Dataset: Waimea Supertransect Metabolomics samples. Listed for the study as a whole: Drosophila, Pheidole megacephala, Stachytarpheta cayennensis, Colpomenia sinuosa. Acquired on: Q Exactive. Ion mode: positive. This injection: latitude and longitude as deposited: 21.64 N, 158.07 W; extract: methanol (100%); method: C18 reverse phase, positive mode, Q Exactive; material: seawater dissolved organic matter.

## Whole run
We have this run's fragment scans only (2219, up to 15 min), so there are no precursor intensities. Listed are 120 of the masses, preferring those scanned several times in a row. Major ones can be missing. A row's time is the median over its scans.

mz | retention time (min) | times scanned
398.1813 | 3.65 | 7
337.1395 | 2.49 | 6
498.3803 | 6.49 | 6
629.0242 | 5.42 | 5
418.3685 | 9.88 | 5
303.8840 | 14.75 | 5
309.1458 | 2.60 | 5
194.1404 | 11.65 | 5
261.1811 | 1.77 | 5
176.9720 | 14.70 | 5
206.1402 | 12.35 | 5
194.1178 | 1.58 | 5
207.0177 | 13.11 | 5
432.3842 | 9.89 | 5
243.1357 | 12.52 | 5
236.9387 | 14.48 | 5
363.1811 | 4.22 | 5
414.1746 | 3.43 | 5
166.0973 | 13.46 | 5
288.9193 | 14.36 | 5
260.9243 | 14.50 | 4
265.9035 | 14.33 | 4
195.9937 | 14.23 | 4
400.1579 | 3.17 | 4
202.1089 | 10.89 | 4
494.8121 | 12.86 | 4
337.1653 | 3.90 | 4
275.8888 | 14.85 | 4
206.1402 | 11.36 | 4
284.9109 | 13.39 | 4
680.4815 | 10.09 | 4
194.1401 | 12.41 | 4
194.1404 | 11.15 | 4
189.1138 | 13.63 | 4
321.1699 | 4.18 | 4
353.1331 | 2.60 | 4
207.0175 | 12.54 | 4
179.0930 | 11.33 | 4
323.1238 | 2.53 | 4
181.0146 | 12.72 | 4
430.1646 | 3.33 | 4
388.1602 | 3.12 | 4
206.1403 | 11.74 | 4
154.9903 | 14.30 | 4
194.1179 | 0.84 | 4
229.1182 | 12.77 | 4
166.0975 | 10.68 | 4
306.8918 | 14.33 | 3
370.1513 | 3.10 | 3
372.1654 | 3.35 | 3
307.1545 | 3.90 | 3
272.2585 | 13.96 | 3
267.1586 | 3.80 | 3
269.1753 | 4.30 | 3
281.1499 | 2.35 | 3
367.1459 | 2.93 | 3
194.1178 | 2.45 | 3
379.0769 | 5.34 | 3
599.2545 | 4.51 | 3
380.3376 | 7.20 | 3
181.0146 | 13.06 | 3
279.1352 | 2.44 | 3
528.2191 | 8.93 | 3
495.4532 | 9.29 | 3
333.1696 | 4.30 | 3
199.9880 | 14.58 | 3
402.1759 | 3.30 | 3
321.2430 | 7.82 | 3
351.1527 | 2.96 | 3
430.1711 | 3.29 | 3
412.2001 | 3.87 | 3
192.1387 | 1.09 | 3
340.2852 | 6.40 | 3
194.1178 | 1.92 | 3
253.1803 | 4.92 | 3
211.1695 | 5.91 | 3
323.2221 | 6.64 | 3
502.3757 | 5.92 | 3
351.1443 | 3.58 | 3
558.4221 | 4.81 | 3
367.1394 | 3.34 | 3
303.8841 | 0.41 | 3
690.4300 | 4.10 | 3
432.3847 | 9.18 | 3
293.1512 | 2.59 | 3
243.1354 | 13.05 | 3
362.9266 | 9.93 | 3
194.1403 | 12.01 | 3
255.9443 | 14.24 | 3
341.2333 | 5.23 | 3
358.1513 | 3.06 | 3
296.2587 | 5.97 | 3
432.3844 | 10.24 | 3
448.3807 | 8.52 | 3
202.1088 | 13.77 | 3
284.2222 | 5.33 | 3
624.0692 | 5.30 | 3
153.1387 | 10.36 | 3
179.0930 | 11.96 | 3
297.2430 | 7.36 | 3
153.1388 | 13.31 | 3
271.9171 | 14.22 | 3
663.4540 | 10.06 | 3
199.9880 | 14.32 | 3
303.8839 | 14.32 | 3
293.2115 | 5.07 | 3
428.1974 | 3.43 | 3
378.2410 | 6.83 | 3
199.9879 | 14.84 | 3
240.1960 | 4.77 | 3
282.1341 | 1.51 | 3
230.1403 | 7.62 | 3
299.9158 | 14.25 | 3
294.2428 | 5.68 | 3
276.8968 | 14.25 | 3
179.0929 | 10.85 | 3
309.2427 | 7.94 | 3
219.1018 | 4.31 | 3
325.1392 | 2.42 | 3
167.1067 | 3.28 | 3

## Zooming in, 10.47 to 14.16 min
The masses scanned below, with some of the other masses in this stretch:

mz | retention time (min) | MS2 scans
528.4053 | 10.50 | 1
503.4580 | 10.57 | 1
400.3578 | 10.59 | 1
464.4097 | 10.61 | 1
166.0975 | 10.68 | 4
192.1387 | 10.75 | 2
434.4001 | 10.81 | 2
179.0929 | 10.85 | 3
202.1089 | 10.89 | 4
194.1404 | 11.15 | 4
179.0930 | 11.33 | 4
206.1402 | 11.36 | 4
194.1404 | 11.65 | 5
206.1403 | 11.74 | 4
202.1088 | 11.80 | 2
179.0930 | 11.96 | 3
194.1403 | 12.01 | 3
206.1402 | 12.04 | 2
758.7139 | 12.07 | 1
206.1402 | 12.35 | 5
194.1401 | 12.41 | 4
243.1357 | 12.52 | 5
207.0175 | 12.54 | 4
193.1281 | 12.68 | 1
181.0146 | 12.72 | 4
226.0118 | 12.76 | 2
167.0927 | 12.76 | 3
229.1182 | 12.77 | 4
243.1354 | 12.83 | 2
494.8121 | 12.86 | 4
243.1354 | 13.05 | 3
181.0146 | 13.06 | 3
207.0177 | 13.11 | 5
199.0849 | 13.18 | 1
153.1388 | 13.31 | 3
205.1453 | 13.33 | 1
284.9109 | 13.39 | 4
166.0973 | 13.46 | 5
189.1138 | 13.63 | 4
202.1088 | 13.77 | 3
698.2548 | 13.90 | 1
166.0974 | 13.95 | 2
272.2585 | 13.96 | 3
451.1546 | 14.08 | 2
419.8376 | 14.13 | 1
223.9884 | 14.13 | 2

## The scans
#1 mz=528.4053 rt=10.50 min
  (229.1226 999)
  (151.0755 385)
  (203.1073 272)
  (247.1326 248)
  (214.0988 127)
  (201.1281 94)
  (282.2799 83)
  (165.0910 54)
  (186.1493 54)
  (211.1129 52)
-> Ion formula probably C33H54NO4+. Confidence 0.64.

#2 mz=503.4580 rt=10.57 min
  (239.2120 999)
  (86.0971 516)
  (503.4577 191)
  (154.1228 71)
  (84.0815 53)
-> Best formula C32H58N2O2 as [M+H]+; not identified further.

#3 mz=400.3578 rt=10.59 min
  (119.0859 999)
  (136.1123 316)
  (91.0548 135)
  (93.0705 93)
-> Fragment formulas: 136.1123 C9H14N+, 119.0859 C9H11+. Ion formula C27H46NO+; adduct and structure open. Confidence 1.00.

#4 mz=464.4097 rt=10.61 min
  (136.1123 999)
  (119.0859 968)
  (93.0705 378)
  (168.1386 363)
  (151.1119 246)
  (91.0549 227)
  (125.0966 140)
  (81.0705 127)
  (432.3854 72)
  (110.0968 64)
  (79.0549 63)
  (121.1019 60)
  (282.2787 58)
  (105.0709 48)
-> Assigned product ions: 168.1386 C10H18NO+, 136.1123 C9H14N+, 119.0859 C9H11+, 93.0705 C7H9+. C29H54NO3+; most likely C29H53NO3 as [M+H]+. No structure assigned. Confidence 0.91.

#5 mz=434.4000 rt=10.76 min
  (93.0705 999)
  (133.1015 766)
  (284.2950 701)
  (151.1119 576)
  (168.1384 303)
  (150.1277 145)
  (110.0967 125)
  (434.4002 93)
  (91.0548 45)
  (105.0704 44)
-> C28H52NO2+; most likely C28H51NO2 as [M+H]+. No structure assigned. Confidence 0.75.

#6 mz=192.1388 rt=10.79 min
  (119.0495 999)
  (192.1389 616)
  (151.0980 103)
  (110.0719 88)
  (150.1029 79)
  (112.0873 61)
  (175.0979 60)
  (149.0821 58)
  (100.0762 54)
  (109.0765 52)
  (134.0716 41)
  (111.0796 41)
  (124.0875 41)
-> Ion formula C12H18NO+; adduct and structure open. Confidence 1.00. Likely class: Benzene and substituted derivatives.

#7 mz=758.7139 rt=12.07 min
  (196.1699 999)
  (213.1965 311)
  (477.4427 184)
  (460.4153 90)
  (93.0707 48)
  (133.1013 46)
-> Formula candidates: C48H92N3O3+ 0.29. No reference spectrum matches.

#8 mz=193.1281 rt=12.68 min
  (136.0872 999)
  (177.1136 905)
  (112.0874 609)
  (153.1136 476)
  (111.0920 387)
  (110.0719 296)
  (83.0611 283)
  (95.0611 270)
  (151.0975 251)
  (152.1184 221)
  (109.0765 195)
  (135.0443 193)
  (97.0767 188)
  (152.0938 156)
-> No formula scored well. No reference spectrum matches.

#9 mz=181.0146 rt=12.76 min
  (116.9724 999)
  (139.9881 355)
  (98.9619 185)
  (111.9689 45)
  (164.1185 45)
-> Likely inorganic or metal-containing ion. Confidence 0.80.

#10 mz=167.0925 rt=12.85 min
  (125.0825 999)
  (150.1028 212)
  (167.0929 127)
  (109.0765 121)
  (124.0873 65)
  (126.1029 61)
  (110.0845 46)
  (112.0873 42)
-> Neutral losses: C2H2O to 125.0825. C7H11N4O+; most likely C7H10N4O as [M+H]+. No structure assigned. Confidence 0.89. Likely class: Organonitrogen compounds.
Candidates for C7H10N4O [M+H]+, with the chance of each:
  CC(=O)Nc1nc(C)nc(C)n1 (in silico), p=0.09
  CC(=O)Nc1nnc(C)c(C)n1 (in silico), p=0.05
  N-(4-amino-2-methylpyrimidin-5-yl)acetamide, CC(=O)Nc1cnc(C)nc1N, p=0.04
  other, p=0.82

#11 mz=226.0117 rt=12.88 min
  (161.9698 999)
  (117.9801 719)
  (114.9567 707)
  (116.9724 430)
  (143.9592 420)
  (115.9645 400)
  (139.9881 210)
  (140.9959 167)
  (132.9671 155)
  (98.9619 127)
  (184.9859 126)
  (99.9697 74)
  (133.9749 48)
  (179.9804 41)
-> Likely inorganic or metal-containing ion. Confidence 0.80.

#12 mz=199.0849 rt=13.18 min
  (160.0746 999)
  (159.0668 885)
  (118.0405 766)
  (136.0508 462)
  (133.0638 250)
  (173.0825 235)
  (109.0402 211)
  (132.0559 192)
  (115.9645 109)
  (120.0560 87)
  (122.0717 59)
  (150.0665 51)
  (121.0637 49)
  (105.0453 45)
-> Fragments with one fitting formula: 132.0559 C7H6N3+, 122.0717 C6H8N3+, 120.0560 C6H6N3+, 109.0402 C5H5N2O+. No formula scored well. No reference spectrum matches.

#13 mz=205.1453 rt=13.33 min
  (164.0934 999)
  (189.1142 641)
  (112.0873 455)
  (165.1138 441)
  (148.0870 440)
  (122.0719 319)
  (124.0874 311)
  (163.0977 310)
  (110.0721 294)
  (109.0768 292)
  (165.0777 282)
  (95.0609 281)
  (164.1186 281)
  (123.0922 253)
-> Neutral losses: C3H6 to 163.0977. Fragments with one fitting formula: 148.0870 C8H10N3+, 124.0874 C6H10N3+, 122.0719 C6H8N3+, 112.0873 C5H10N3+, 110.0721 C5H8N3+. Commonly read as 110.0721 (histidine immonium), though other structures fit. No formula scored well. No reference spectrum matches.

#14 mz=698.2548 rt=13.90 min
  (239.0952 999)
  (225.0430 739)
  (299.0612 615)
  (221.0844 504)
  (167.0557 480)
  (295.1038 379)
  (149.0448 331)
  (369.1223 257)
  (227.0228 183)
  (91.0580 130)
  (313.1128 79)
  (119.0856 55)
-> Likely siloxane background ion. Confidence 0.95.

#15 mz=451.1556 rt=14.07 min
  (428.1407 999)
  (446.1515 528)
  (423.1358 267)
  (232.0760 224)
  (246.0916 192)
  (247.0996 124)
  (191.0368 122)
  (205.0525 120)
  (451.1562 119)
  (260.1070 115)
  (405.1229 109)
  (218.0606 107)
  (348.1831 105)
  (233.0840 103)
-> Likely calcium adduct ion: CaC17H33NO8S+. Confidence 0.57.

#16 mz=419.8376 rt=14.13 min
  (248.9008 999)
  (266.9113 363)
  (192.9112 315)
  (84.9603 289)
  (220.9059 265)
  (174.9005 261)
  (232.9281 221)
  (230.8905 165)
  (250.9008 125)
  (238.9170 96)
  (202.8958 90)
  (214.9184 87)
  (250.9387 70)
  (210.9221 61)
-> Likely inorganic or metal-containing ion. Confidence 0.65.

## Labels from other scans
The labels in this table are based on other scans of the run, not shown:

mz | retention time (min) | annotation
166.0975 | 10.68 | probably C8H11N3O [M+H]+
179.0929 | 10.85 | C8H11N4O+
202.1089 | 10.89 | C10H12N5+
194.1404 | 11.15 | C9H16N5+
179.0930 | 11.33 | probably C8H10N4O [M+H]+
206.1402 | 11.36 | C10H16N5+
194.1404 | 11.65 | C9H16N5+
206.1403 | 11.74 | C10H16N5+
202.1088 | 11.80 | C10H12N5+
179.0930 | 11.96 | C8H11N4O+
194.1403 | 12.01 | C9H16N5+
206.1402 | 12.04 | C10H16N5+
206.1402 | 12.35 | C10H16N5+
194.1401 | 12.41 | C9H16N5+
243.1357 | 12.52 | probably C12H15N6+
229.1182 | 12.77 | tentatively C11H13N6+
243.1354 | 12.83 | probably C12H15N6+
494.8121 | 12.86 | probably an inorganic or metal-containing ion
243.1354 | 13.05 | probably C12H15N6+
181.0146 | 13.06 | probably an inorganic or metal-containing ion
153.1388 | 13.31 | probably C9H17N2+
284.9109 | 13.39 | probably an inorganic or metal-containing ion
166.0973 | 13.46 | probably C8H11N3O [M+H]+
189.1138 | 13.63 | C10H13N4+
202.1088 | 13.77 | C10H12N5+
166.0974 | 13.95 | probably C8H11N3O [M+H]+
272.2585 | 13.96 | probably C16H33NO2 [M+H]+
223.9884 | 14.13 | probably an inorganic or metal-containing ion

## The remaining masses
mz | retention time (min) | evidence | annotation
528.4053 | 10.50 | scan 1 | tentatively C33H54NO4+
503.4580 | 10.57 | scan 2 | probably C32H58N2O2 [M+H]+
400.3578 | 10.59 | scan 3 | C27H46NO+
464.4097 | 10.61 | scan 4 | probably C29H53NO3 [M+H]+
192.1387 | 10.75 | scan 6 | C12H18NO+
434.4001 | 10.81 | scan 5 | probably C28H51NO2 [M+H]+
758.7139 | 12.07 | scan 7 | unassigned
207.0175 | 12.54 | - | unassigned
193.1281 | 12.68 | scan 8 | unassigned
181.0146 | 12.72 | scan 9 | probably an inorganic or metal-containing ion
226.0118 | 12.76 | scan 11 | probably an inorganic or metal-containing ion
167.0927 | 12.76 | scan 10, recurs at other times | probably C7H10N4O [M+H]+ (perhaps background, or a peak's tail)
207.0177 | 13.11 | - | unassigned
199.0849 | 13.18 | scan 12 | unassigned
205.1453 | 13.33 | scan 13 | unassigned
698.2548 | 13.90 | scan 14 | probably a siloxane background ion
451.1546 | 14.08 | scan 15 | probably a calcium adduct ion
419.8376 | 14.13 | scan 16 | probably an inorganic or metal-containing ion